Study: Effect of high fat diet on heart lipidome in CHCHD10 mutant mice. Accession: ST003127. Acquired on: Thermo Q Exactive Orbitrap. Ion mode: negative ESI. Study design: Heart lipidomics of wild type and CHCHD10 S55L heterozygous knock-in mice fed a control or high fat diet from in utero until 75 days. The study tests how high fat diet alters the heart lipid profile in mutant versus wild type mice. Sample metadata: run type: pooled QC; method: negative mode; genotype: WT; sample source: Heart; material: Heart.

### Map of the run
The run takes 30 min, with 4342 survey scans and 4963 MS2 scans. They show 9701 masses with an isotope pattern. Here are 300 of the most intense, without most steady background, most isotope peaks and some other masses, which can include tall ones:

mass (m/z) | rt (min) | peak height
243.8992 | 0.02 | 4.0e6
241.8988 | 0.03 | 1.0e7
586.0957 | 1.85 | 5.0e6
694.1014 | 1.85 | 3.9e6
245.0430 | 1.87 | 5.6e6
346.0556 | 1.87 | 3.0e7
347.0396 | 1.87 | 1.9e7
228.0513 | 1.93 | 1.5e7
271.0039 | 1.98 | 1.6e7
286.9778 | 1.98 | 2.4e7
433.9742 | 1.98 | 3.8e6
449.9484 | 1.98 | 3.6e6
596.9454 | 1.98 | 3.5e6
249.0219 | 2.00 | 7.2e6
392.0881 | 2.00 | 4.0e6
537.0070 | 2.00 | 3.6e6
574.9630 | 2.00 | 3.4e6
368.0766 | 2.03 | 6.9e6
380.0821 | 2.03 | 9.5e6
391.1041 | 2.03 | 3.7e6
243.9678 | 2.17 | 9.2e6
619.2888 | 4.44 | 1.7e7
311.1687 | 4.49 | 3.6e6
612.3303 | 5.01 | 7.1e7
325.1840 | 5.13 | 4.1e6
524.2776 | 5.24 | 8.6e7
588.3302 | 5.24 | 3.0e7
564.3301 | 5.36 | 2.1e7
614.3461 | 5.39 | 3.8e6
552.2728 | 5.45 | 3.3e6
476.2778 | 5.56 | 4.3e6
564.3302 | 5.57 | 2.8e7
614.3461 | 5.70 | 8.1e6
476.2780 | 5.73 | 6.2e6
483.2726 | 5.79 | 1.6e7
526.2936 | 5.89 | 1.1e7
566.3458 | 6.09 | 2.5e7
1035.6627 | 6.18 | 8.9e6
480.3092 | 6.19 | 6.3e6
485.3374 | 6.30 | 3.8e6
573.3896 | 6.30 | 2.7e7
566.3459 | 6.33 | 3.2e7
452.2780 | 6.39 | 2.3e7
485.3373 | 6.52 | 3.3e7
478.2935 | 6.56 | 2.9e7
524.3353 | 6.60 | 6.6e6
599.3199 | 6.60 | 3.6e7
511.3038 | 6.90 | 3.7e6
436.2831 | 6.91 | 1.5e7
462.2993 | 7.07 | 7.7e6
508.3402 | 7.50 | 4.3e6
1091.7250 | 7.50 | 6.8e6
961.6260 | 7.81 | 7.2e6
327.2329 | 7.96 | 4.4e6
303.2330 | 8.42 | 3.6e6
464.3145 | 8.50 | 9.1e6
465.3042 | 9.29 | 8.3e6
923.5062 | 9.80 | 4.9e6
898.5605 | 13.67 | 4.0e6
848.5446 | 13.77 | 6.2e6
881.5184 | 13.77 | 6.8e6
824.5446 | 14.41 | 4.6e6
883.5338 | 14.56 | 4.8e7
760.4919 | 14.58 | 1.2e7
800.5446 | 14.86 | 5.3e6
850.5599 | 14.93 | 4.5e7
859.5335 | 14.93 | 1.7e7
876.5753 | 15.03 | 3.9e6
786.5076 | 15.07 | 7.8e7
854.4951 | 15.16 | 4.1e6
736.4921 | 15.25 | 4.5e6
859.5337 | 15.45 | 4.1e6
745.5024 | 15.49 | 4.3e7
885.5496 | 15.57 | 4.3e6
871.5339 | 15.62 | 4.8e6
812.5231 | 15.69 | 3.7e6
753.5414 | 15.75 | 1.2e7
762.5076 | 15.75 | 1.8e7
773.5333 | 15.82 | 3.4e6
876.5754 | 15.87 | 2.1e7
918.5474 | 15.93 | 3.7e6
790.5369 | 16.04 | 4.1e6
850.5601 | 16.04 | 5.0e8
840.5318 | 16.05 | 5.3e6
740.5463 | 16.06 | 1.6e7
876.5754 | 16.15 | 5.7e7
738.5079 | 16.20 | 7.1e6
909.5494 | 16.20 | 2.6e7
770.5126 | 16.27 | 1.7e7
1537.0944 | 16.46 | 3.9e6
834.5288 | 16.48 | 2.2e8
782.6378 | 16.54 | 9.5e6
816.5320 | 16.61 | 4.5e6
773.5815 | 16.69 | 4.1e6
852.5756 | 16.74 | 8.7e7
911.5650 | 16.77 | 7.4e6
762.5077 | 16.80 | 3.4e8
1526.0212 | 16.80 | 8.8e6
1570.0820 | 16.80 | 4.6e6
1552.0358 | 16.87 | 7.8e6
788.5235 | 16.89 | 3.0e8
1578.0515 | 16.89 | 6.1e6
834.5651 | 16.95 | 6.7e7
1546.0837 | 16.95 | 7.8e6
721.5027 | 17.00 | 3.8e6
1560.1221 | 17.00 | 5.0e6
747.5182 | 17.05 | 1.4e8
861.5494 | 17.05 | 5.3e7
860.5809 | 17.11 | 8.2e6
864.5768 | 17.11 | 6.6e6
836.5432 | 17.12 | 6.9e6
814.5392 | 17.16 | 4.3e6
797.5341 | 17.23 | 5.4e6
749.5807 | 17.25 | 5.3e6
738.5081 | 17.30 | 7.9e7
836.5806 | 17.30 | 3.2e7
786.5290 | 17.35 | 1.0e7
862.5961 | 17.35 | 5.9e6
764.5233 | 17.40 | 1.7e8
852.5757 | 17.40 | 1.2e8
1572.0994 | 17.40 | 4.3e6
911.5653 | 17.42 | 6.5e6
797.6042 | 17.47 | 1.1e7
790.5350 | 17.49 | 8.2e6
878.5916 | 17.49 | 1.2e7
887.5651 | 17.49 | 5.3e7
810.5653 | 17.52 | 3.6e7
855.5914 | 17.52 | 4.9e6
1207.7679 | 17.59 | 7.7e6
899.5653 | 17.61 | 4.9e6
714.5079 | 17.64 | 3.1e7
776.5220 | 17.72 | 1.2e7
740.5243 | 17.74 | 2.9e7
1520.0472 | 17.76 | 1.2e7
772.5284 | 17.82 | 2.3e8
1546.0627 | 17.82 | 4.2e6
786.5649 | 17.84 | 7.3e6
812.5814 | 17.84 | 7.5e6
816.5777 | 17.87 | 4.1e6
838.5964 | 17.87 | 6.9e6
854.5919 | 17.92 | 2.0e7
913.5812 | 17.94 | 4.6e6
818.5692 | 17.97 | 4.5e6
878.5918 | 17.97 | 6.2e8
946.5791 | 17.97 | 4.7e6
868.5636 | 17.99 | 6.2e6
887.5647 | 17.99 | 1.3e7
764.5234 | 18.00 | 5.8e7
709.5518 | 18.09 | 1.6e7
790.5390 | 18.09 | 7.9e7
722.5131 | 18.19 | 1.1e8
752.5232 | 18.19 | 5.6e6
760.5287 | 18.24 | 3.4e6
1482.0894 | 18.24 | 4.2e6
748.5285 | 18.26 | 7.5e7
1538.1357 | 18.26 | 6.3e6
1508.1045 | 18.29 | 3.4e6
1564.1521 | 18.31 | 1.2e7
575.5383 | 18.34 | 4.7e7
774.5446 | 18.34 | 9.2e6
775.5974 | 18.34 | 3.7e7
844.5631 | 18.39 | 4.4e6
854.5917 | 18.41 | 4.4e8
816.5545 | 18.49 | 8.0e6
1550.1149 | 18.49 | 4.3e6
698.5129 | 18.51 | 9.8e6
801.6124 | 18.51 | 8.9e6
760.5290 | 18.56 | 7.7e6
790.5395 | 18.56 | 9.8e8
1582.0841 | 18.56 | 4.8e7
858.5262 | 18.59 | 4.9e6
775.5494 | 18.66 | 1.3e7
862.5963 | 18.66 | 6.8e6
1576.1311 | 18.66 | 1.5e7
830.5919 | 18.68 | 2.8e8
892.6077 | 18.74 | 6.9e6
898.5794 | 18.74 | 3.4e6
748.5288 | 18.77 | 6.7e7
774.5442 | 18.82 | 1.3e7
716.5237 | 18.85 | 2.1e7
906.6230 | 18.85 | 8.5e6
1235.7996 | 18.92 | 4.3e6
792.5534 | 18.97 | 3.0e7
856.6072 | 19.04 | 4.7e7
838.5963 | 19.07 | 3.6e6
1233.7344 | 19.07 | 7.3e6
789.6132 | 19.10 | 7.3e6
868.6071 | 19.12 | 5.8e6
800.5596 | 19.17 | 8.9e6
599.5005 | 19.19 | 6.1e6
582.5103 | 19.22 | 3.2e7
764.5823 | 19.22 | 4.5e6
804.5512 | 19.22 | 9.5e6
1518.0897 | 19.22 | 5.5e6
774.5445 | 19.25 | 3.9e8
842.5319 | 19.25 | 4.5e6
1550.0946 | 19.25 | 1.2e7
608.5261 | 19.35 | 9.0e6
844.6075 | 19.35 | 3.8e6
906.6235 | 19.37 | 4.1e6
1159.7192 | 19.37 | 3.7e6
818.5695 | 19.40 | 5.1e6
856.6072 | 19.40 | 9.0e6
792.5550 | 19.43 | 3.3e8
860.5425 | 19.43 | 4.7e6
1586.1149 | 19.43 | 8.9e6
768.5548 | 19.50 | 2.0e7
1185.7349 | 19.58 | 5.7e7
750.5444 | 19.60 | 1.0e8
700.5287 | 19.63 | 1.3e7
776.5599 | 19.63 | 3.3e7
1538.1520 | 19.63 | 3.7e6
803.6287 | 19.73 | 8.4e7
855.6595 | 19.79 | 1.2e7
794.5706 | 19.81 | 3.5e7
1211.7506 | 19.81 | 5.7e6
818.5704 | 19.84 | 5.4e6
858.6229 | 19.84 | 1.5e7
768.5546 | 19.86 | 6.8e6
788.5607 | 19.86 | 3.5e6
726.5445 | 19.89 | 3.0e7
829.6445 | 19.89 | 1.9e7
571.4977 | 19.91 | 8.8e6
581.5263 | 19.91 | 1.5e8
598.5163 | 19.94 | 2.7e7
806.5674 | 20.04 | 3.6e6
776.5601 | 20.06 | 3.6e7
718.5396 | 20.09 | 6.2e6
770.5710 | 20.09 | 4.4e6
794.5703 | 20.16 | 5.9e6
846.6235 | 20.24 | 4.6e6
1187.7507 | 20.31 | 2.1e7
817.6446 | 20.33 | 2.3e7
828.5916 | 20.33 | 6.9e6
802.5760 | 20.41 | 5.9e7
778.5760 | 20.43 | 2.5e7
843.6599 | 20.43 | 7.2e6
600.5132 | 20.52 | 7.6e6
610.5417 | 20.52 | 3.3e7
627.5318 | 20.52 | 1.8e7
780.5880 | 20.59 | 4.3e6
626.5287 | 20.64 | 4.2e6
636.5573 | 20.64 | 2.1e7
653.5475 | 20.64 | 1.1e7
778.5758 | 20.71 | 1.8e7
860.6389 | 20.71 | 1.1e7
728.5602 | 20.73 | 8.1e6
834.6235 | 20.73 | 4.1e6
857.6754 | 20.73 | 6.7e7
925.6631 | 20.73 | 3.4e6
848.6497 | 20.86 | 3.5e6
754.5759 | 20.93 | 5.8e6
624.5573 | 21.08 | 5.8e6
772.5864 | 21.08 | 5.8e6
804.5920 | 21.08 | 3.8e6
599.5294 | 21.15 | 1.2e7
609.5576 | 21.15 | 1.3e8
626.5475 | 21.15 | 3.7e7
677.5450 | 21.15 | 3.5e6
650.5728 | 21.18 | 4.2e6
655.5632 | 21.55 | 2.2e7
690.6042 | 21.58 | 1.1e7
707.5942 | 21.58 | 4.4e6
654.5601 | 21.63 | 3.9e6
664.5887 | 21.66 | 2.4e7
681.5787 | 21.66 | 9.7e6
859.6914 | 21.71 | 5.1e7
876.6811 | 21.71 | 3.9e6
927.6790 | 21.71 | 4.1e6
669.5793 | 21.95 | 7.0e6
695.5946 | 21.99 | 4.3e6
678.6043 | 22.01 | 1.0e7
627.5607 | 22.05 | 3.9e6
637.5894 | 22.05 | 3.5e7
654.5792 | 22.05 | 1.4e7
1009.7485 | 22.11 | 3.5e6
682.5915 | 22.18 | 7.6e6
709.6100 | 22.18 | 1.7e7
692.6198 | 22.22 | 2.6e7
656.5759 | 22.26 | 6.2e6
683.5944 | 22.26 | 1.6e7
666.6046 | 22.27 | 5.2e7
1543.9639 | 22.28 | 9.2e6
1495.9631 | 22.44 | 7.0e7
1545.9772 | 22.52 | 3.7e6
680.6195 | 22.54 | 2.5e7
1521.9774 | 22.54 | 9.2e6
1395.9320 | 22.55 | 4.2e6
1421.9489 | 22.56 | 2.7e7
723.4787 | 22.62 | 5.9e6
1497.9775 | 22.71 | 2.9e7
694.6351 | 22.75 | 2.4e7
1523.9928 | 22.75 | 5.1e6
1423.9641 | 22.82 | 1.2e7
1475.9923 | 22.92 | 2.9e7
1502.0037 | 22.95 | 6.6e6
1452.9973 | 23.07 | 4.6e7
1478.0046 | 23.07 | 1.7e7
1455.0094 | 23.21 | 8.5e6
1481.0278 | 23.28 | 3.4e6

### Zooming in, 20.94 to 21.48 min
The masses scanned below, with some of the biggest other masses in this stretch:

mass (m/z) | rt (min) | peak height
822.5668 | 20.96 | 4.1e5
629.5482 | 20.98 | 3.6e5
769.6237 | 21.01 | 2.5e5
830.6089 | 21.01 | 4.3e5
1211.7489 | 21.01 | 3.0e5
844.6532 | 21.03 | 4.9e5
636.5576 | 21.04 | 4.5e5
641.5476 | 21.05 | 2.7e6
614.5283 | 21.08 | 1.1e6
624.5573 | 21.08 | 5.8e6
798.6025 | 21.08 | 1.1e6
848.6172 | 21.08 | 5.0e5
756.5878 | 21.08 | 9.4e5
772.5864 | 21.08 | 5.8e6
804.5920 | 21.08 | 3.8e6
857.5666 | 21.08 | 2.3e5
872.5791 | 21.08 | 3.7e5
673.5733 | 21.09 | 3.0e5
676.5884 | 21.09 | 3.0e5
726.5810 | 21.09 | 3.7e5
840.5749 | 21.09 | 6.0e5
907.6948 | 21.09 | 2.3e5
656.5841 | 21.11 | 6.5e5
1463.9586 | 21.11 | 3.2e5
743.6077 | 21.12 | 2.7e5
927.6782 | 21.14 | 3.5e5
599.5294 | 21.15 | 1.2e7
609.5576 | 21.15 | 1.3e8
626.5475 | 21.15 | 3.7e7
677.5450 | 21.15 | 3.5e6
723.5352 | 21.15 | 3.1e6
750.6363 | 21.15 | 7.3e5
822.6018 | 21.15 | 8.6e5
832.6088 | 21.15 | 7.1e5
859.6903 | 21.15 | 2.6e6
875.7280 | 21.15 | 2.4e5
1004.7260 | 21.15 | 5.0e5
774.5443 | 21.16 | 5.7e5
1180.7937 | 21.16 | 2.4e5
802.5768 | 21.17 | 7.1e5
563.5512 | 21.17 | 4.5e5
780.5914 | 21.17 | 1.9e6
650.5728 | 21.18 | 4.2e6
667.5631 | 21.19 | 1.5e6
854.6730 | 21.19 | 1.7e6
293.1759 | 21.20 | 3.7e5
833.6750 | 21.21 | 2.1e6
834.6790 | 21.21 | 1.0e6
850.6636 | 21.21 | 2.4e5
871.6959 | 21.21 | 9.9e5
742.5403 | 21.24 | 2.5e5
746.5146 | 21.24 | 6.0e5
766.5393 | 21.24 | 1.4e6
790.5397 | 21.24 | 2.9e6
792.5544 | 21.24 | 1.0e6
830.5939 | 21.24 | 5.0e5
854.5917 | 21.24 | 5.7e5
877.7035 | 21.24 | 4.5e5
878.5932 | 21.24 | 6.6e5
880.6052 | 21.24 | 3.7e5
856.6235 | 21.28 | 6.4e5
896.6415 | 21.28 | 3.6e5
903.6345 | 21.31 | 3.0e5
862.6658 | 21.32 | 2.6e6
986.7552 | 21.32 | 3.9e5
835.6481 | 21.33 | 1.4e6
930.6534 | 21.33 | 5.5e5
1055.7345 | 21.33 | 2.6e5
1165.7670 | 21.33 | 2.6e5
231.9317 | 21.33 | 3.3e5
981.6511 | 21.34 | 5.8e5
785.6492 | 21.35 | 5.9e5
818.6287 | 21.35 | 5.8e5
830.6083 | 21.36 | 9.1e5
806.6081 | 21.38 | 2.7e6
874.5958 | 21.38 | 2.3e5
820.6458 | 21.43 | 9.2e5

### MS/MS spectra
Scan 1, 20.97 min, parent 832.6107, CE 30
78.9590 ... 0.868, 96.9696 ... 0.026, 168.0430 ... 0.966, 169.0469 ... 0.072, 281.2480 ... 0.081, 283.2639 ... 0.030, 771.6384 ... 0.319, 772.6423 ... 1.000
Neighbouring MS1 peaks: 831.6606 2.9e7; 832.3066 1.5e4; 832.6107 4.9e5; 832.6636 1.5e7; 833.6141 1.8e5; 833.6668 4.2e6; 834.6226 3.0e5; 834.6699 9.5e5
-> Ion formula probably C45H87NO10P-. (p = 0.66) The spectrum may be mixed.
Annotated peaks: 78.9590: O3P-; 168.0430: C4H11NO4P-; 281.2480: C18H33O2-

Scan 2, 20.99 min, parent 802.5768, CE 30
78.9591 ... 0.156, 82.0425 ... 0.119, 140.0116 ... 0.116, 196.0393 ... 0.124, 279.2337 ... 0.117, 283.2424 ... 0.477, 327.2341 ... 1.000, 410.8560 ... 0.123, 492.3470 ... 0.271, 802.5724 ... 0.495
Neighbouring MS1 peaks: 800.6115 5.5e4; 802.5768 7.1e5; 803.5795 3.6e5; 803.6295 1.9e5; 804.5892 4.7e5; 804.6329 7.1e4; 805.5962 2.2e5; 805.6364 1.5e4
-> Likely formula C47H82NO7P ([M-H]-, ion C47H81NO7P-). (p = 0.95). Class: Glycerophospholipids.
Annotated peaks: 78.9591: O3P-; 140.0116: C2H7NO4P-; 279.2337: C18H31O2-; 283.2424: C21H31-; 802.5724: C47H81NO7P- (precursor)

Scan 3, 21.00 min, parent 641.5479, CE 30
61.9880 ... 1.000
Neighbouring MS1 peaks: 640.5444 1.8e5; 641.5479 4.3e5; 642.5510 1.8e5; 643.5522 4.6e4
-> Formula candidates: C37H73N2O6-, score 0.58.

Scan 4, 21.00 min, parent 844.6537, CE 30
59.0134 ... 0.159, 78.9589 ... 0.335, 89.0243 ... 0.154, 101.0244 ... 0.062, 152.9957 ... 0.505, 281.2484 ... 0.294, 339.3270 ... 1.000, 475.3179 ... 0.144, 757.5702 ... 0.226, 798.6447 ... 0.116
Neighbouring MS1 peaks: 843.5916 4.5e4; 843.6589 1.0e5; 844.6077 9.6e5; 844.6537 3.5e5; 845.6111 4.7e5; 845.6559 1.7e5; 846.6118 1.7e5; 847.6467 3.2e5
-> No confident match or formula. The spectrum may be mixed.

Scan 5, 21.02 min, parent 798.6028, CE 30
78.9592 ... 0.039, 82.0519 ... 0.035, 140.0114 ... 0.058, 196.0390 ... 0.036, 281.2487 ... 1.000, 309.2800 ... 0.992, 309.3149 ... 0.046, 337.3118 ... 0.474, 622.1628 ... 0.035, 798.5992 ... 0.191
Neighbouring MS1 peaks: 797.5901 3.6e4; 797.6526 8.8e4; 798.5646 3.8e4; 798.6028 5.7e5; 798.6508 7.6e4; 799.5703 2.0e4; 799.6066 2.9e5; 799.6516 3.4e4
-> Fragments are those of a phosphatidylethanolamine. Mass fits PE 40:2, C45H86NO8P, as [M-H]-.
Annotated peaks: 140.0114: C2H7NO4P-; 281.2487: C18H33O2-; 309.2800: C20H37O2-; 337.3118: C22H41O2-; 798.5992: C45H85NO8P- (precursor)

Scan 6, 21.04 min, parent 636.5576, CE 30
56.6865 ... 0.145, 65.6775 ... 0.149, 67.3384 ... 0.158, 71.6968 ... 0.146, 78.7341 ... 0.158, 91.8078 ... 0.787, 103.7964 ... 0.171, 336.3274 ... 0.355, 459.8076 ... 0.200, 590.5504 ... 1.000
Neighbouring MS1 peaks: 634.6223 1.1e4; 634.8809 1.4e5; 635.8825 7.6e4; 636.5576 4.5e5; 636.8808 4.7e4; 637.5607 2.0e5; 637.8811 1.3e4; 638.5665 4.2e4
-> The ion is C39H74NO5-. Much of the strong signal is not assigned to this ion.

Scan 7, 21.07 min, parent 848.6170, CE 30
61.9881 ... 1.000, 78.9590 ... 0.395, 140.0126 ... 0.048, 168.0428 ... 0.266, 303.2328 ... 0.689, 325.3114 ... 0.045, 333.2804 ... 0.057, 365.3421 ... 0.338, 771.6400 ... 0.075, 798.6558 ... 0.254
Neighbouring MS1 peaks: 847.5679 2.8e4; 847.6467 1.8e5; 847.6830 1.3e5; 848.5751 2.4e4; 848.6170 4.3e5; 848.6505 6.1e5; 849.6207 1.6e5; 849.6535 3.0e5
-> The ion is C49H87NO8P-. (p = 0.94). Class: Glycerophospholipids.
Annotated peaks: 78.9590: O3P-; 140.0126: C2H7NO4P-; 168.0428: C4H11NO4P-; 303.2328: C20H31O2-; 325.3114: C21H41O2-; 333.2804: C22H37O2-; 365.3421: C24H45O2-

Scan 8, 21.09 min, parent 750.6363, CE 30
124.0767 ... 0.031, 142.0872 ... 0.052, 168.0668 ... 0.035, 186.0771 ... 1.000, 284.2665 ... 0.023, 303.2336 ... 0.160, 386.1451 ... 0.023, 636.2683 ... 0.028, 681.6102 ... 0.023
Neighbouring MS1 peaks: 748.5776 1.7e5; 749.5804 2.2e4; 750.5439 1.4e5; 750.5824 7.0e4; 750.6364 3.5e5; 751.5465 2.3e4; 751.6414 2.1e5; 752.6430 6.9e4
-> Formula candidates: C44H84N3O6-, score 0.58. The first would be C42H81N3O4 as [M+CH3COO]-. Under C44H84N3O6-: fragments: 303.2336 C20H31O2-, 186.0771 C8H12NO4-, 142.0872 C7H12NO2-.

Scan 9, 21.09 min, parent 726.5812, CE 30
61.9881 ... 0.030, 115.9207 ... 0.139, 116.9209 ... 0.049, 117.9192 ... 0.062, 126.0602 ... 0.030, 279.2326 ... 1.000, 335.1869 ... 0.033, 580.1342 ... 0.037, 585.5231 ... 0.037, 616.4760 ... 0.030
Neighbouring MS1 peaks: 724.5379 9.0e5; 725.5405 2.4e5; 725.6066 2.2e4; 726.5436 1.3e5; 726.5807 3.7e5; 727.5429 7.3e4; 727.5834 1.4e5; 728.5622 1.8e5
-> Ion formula probably C42H81NO6P-. Another ion of the same compound would help confirm this. (p = 0.69).
Annotated peaks: 279.2326: C18H31O2-

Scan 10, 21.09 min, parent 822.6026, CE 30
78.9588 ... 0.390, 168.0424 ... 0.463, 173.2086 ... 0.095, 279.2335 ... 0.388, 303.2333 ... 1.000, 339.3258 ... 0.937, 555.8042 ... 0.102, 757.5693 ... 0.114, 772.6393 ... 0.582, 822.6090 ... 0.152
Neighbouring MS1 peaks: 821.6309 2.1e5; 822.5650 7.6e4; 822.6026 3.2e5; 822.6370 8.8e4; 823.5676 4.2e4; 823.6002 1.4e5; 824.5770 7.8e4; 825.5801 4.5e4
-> Lipid PE 42:4 (C47H86NO8P, [M-H]-); chains and positions are not fixed. (p = 0.93).
Annotated peaks: 78.9588: O3P-; 168.0424: C4H11NO4P-; 279.2335: C18H31O2-; 303.2333: C20H31O2-; 339.3258: C22H43O2-; 822.6090: C47H85NO8P- (precursor)

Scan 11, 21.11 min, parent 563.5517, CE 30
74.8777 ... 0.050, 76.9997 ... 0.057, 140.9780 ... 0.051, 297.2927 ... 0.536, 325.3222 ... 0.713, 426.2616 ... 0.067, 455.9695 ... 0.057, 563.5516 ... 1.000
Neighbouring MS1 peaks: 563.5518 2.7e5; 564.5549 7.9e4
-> Ion formula probably C36H71N2O2-. (p = 0.89).
Chance of each structure for C36H72N2O2 [M-H]-: N-[2-(hexadecanoylamino)ethyl]octadecanamide, CCCCCCCCCCCCCCCCCC(=O)NCCNC(=O)CCCCCCCCCCCCCCC (22%); not listed (78%)
Annotated peaks: 325.3222: C20H41N2O-; 563.5516: C36H71N2O2- (precursor)

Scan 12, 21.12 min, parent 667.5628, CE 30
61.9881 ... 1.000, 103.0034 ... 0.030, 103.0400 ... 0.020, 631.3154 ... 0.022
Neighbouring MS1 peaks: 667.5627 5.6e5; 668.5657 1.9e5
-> Formula candidates: C39H75N2O6-, score 0.88.

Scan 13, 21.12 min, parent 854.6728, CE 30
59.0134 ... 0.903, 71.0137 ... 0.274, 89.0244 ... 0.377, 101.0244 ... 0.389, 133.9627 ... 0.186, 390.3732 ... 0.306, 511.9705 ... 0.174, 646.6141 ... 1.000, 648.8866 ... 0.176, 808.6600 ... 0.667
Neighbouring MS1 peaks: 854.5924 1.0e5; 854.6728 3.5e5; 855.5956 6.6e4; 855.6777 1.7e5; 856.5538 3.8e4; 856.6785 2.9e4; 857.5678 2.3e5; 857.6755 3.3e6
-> Likely formula C48H91NO8 ([M+HCOO]-, ion C49H92NO10-). (p = 0.98).
Annotated peaks: 59.0134: C2H3O2-; 71.0137: C3H3O2-; 89.0244: C3H5O3-; 101.0244: C4H5O3-; 390.3732: C26H48NO-; 646.6141: C42H80NO3-

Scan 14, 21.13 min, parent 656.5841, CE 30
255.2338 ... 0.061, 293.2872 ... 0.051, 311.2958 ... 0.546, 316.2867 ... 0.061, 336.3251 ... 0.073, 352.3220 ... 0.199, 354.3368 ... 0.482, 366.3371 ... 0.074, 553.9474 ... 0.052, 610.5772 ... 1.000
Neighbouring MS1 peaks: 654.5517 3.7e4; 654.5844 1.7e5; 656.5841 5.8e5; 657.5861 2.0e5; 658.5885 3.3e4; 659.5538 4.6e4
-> The ion is C39H78NO6-. (p = 1.00). Class: Sphingolipids.
Annotated peaks: 255.2338: C16H31O2-; 311.2958: C20H39O2-; 352.3220: C22H42NO2-; 354.3368: C22H44NO2-; 366.3371: C23H44NO2-; 610.5772: C38H76NO4-

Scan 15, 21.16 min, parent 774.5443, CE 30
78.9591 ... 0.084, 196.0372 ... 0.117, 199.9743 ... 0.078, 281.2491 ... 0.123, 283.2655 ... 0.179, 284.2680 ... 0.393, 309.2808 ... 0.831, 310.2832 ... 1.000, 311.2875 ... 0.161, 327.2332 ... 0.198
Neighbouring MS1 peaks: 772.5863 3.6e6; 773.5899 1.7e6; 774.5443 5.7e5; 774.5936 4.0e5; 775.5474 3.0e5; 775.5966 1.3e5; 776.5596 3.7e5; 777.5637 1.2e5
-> Ion formula probably C45H77NO7P-.

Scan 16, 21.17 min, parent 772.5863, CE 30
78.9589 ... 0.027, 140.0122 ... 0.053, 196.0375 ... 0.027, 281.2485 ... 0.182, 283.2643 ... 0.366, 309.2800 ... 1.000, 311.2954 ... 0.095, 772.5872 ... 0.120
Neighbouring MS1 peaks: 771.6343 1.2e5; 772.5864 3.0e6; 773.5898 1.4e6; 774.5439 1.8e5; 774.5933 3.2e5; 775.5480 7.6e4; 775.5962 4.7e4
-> Appears at about the same time as scan 1, and the two masses fit one molecule, C43H84NO8P, as [M+CH3COO]- there and [M-H]- here. [M-H]- of PE 18:0_20:1, C43H84NO8P (rule-based lipid annotation).
Annotated peaks: 140.0122: C2H7NO4P-; 281.2485: C18H33O2-; 283.2643: C18H35O2-; 309.2800: C20H37O2-; 311.2954: C20H39O2-; 772.5872: C43H83NO8P- (precursor)

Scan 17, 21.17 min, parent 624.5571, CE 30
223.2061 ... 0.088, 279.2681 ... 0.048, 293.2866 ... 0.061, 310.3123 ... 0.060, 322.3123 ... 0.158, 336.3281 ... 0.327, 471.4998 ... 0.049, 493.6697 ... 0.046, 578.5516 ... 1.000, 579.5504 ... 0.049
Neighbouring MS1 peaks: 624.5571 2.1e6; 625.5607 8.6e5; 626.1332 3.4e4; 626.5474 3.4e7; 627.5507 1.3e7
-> The ion is C38H74NO5-. (p = 1.00). Class: Sphingolipids.
Annotated peaks: 223.2061: C15H27O-; 310.3123: C20H40NO-; 322.3123: C21H40NO-; 336.3281: C22H42NO-; 578.5516: C37H72NO3-

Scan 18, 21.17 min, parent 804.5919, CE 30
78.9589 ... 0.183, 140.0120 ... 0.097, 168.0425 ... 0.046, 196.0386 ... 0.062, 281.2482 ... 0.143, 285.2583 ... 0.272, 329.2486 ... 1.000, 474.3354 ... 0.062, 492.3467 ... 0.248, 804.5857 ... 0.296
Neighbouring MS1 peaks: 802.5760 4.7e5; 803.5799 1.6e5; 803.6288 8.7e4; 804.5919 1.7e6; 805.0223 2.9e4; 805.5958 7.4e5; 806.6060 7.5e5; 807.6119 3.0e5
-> Tentatively the lipid PE O-42:6 (C47H84NO7P, [M-H]-). (p = 0.52).
Annotated peaks: 78.9589: O3P-; 140.0120: C2H7NO4P-; 168.0425: C4H11NO4P-; 196.0386: C5H11NO5P-; 281.2482: C18H33O2-; 285.2583: C21H33-; 329.2486: C22H33O2-; 474.3354: C25H49NO5P-; 492.3467: C25H51NO6P-; 804.5857: C47H83NO7P- (precursor)

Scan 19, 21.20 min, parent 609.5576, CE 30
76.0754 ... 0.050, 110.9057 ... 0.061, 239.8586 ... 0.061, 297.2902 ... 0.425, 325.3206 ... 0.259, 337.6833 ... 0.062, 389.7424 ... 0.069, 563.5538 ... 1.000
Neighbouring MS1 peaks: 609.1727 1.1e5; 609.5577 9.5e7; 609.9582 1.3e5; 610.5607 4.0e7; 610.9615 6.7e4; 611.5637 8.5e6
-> Elutes with scan 11, and together they fit one molecule, C36H72N2O2, as [M-H]- there and [M+HCOO]- here. The ion is then C37H73N2O4-.

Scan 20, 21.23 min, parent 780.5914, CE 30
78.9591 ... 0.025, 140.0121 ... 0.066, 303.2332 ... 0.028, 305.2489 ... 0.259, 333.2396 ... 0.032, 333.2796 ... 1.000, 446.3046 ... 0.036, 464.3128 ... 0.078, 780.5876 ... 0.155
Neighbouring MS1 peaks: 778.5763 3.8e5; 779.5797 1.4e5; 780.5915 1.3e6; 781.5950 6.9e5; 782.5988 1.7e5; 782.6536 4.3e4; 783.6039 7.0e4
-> Likely formula C45H84NO7P ([M-H]-, ion C45H83NO7P-). (p = 0.95). Class: Glycerophospholipids.
Annotated peaks: 140.0121: C2H7NO4P-; 305.2489: C20H33O2-; 333.2796: C22H37O2-; 780.5876: C45H83NO7P- (precursor)

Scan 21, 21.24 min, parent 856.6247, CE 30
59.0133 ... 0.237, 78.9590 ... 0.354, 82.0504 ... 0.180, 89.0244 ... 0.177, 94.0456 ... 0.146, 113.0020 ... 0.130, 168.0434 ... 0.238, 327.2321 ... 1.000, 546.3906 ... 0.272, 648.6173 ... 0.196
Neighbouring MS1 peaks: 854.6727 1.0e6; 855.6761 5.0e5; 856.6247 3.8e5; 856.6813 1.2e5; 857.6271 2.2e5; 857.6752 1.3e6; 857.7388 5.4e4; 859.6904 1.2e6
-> Tentatively the lipid PE O-46:8 (C51H88NO7P, [M-H]-). A better scan would help confirm this. (p = 0.55).
Annotated peaks: 59.0133: C2H3O2-; 78.9590: O3P-; 89.0244: C3H5O3-; 168.0434: C4H11NO4P-; 327.2321: C22H31O2-

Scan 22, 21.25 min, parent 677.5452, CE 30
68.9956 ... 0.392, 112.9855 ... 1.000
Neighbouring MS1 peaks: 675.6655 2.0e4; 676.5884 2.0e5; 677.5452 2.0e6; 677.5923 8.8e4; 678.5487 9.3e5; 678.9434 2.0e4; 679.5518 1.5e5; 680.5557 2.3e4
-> Elutes with scan 11, and the two masses fit one molecule, C36H72N2O2, as [M-H]- there and [M+CF3COO]- here. From this scan alone: The ion is C38H74N2NaO6-. Another ion of the same compound would help confirm this. (p = 0.97).
Annotated peaks: 68.9956: CH2NaO2-; 112.9855: C2H2NaO4-

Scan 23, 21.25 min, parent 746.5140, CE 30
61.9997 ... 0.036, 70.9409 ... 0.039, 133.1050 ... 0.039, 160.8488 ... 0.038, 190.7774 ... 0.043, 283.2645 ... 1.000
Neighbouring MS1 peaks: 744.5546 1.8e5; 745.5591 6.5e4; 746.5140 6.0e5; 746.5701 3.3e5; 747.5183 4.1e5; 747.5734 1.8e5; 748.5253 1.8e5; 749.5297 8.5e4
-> Formula candidates: C43H73NO7P-, score 0.41.

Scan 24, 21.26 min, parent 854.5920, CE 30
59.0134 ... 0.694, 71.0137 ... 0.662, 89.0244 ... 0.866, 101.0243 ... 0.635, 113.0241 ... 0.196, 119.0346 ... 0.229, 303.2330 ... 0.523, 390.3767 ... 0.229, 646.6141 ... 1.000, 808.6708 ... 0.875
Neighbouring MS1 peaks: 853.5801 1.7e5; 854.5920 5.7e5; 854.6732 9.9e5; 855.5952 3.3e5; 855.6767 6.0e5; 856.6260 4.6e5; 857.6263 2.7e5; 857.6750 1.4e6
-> No confident match or formula. The spectrum may be mixed.

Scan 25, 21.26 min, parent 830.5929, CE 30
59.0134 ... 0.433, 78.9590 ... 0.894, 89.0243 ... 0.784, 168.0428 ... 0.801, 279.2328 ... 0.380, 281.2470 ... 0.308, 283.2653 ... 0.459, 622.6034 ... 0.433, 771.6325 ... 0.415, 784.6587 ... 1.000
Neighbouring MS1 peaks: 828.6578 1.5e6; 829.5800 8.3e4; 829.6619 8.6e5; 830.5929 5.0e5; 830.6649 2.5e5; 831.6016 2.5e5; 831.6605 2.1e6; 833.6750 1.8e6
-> Not annotated.

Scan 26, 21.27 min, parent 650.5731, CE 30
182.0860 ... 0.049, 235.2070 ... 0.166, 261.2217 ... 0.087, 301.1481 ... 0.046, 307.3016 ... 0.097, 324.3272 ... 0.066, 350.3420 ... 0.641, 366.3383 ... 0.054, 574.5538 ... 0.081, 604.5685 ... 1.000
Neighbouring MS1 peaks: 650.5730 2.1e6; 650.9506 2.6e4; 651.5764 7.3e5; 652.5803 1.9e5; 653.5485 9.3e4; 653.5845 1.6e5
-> The ion is C40H76NO5-. (p = 1.00).
Annotated peaks: 235.2070: C16H27O-; 261.2217: C18H29O-; 324.3272: C21H42NO-; 350.3420: C23H44NO-; 366.3383: C23H44NO2-; 604.5685: C39H74NO3-

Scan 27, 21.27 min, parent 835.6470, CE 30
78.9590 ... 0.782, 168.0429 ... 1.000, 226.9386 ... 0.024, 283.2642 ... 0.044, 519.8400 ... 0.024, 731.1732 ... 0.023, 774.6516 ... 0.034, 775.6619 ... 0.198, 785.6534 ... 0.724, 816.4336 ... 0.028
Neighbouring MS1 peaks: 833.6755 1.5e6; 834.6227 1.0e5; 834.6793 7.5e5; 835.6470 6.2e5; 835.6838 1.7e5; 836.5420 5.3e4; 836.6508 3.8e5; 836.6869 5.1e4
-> Tentatively the lipid SM 41:1;O2 (C46H93N2O6P, [M+Cl]-). (p = 0.58).
Annotated peaks: 283.2642: C18H35O2-

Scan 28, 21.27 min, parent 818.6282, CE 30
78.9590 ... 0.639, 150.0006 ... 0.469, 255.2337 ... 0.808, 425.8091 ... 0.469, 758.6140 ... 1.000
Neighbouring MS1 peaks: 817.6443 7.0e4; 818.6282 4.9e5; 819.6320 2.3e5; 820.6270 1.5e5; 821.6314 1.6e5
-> The ion is C45H89NO9P-.

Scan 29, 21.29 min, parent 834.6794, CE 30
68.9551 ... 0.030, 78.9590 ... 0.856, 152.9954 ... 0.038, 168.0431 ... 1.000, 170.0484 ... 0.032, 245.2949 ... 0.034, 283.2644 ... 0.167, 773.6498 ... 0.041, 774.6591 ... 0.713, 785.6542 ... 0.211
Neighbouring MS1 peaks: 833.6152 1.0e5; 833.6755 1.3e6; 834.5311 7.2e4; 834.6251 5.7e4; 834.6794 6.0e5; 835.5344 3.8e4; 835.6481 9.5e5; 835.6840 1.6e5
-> Probably SM 40:0;O2, C45H93N2O6P, as [M+HCOO]-. The selected precursor is its M+1 isotope peak. (p = 0.84)

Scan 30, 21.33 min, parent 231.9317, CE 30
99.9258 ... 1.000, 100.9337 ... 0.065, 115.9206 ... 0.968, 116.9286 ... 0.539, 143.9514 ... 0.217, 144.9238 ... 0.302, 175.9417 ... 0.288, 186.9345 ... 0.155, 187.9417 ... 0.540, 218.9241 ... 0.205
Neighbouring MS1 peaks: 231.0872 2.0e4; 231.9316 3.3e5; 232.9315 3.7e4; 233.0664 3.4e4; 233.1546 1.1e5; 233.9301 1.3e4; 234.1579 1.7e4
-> Likely inorganic or metal-containing ion. (p = 0.80)

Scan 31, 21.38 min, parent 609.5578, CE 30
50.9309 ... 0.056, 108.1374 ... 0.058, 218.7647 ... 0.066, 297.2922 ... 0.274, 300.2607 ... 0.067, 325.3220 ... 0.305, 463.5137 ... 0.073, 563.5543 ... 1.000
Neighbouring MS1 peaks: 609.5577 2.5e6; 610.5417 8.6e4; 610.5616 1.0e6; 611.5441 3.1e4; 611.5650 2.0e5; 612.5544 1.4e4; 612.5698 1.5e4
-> This mass peaks at the same time as that of scan 11, and the two masses fit one molecule, C36H72N2O2, as [M-H]- there and [M+HCOO]- here. So this ion is probably C37H73N2O4-.

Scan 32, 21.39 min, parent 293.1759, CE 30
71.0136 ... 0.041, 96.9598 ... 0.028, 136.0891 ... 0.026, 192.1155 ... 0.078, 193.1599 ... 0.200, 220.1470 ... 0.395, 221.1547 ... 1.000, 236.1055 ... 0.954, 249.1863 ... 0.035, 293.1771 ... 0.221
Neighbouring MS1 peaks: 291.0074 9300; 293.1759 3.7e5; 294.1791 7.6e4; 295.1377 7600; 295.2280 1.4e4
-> Likely CC(C)(C)C1=CC(O)(CCC(=O)O)C=C(C(C)(C)C)C1=O or a close isomer (C17H26O4, [M-H]-). (p = 0.82). Class: Prenol lipids.
Chance of each structure for C17H26O4 [M-H]-: CC(C)(C)C1=CC(O)(CCC(=O)O)C=C(C(C)(C)C)C1=O (46%); not listed (54%)
Annotated peaks: 71.0136: C3H3O2-; 193.1599: C13H21O-; 220.1470: C14H20O2-•; 221.1547: C14H21O2-; 236.1055: C13H16O4-•; 293.1771: C17H25O4- (precursor)

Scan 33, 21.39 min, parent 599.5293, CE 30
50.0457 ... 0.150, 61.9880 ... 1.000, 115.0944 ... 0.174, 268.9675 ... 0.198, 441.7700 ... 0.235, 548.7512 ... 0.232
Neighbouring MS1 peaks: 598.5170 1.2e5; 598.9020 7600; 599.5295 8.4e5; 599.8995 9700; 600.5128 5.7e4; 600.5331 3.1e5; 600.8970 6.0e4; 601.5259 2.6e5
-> This mass peaks at the same time as that of scan 11, and together they fit one molecule, C36H72N2O2, as [M-H]- there and [M+Cl]- here. Without that clue: Likely inorganic or metal-containing ion. (p = 0.65)

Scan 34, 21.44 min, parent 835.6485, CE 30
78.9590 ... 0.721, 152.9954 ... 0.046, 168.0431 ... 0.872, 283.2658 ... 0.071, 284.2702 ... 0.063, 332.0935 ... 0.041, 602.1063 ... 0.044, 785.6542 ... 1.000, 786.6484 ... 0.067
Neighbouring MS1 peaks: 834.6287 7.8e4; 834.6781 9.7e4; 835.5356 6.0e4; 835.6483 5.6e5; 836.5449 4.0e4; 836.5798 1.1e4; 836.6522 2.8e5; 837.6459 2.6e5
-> Ion formula probably C46H93ClN2O6P-. (p = 0.59)

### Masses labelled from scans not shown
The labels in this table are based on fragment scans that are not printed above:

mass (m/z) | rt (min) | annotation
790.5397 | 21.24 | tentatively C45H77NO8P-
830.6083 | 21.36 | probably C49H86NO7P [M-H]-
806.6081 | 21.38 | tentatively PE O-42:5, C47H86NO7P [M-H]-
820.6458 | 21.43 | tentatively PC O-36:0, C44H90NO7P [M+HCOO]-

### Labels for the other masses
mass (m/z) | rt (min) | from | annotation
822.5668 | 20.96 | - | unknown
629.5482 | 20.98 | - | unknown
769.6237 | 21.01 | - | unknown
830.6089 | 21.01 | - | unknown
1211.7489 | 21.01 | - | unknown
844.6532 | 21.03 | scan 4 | unknown
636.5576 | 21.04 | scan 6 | probably C39H74NO5- (the spectrum may be mixed)
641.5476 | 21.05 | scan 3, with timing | probably [M+NO3]- of the molecule that gives 624.5573 (C37H73NO3)
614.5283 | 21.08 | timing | probably [M+Cl]- of the molecule that gives 624.5573 (C37H73NO3)
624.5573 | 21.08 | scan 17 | C38H74NO5-, which with 614.5283 and 641.5476 fits [M+HCOO]- of C37H73NO3
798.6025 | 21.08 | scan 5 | PE 40:2, C45H86NO8P [M-H]-
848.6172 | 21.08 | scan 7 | C49H87NO8P-
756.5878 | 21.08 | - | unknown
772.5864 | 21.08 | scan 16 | PE 18:0_20:1, C43H84NO8P [M-H]-
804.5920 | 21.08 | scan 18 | tentatively PE O-42:6, C47H84NO7P [M-H]-
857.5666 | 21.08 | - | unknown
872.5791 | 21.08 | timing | probably [M-H+HCOONa]- of the molecule that gives 804.5920 (tentatively PE O-42:6)
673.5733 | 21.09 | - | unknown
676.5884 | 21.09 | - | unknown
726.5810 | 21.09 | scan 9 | tentatively C42H81NO6P-
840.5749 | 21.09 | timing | probably [M-H+HCOONa]- of the molecule that gives 772.5864 (PE 18:0_20:1)
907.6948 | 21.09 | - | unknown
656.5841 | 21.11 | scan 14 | C39H78NO6-
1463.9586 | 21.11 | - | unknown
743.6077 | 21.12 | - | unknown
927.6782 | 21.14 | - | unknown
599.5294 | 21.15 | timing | probably [M+Cl]- of the molecule that gives 609.5576 (C36H72N2O2)
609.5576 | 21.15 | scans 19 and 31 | probably C37H73N2O4-, which with 563.5512, 599.5294, 626.5475 and 677.5450 fits [M+HCOO]- of C36H72N2O2
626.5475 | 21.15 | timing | probably [M+NO3]- of the molecule that gives 609.5576 (C36H72N2O2)
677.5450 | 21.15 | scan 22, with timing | probably [M+HCOO+HCOONa]- of the molecule that gives 609.5576 (C36H72N2O2)
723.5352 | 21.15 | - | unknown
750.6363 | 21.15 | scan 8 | unknown
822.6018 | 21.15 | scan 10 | PE 42:4, C47H86NO8P [M-H]-
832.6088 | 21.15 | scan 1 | tentatively C45H87NO10P- (the spectrum may be mixed)
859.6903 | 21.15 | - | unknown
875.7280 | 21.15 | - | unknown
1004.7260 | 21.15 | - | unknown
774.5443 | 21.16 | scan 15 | tentatively C45H77NO7P-
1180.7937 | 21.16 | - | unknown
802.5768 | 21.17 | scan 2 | probably C47H82NO7P [M-H]-
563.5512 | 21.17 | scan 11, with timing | probably [M-H]- of the molecule that gives 609.5576 (C36H72N2O2)
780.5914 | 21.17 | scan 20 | probably C45H84NO7P [M-H]-
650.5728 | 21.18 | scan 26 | C40H76NO5-, which with 667.5631 fits [M+HCOO]- of C39H75NO3
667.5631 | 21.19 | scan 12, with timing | probably [M+NO3]- of the molecule that gives 650.5728 (C39H75NO3)
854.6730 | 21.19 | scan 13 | probably C48H91NO8 [M+HCOO]-
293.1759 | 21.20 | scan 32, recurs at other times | likely CC(C)(C)C1=CC(O)(CCC(=O)O)C=C(C(C)(C)C)C1=O or an isomer, C17H26O4 [M-H]-, usually a lab contaminant (perhaps background, or a peak's tail)
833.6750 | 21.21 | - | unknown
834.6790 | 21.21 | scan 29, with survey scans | probably an isotope peak of 833.6750
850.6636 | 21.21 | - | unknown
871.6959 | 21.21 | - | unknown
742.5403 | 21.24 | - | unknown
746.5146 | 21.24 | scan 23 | unknown
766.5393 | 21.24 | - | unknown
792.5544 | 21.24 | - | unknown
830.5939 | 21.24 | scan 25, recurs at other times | unknown (perhaps background, or a peak's tail)
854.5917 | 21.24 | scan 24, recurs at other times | unknown (perhaps background, or a peak's tail)
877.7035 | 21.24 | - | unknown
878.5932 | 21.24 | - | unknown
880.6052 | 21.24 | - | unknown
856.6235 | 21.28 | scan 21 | tentatively PE O-46:8, C51H88NO7P [M-H]-
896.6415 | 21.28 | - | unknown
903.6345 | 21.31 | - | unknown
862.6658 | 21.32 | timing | probably [M+NO3]- of the molecule that gives 835.6481 (tentatively SM 41:1;O2)
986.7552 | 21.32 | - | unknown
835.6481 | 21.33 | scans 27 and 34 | tentatively SM 41:1;O2, C46H93N2O6P [M+Cl]-
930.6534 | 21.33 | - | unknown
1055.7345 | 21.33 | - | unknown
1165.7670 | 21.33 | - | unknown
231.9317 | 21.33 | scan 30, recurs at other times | probably an inorganic or metal-containing ion (perhaps background, or a peak's tail)
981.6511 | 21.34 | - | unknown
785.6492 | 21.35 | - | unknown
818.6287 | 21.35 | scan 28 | probably C45H89NO9P-
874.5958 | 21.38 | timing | probably [M-H+HCOONa]- of the molecule that gives 806.6081 (tentatively PE O-42:5)

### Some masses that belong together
- At 21.08 min, 3 masses probably come from one molecule, C37H73NO3: 624.5573 [M+HCOO]-, 614.5283 [M+Cl]- and 641.5476 [M+NO3]-.
- At 21.08 min, 2 masses probably come from one molecule, PE 18:0_20:1 (C43H84NO8P): 772.5864 [M-H]- and 840.5749 [M-H+HCOONa]-.
- At 21.08 min, 2 masses probably come from one molecule, tentatively PE O-42:6 (C47H84NO7P): 804.5920 [M-H]- and 872.5791 [M-H+HCOONa]-.
- At 21.15 min, 5 masses probably come from one molecule, C36H72N2O2: 609.5576 [M+HCOO]-, 563.5512 [M-H]-, 599.5294 [M+Cl]-, 626.5475 [M+NO3]- and 677.5450 [M+HCOO+HCOONa]-.
- At 21.18 min, 2 masses probably come from one molecule, C39H75NO3: 650.5728 [M+HCOO]- and 667.5631 [M+NO3]-.
- At 21.33 min, 2 masses probably come from one molecule, tentatively SM 41:1;O2 (C46H93N2O6P): 835.6481 [M+Cl]- and 862.6658 [M+NO3]-.
- At 21.38 min, 2 masses probably come from one molecule, tentatively PE O-42:5 (C47H86NO7P): 806.6081 [M-H]- and 874.5958 [M-H+HCOONa]-.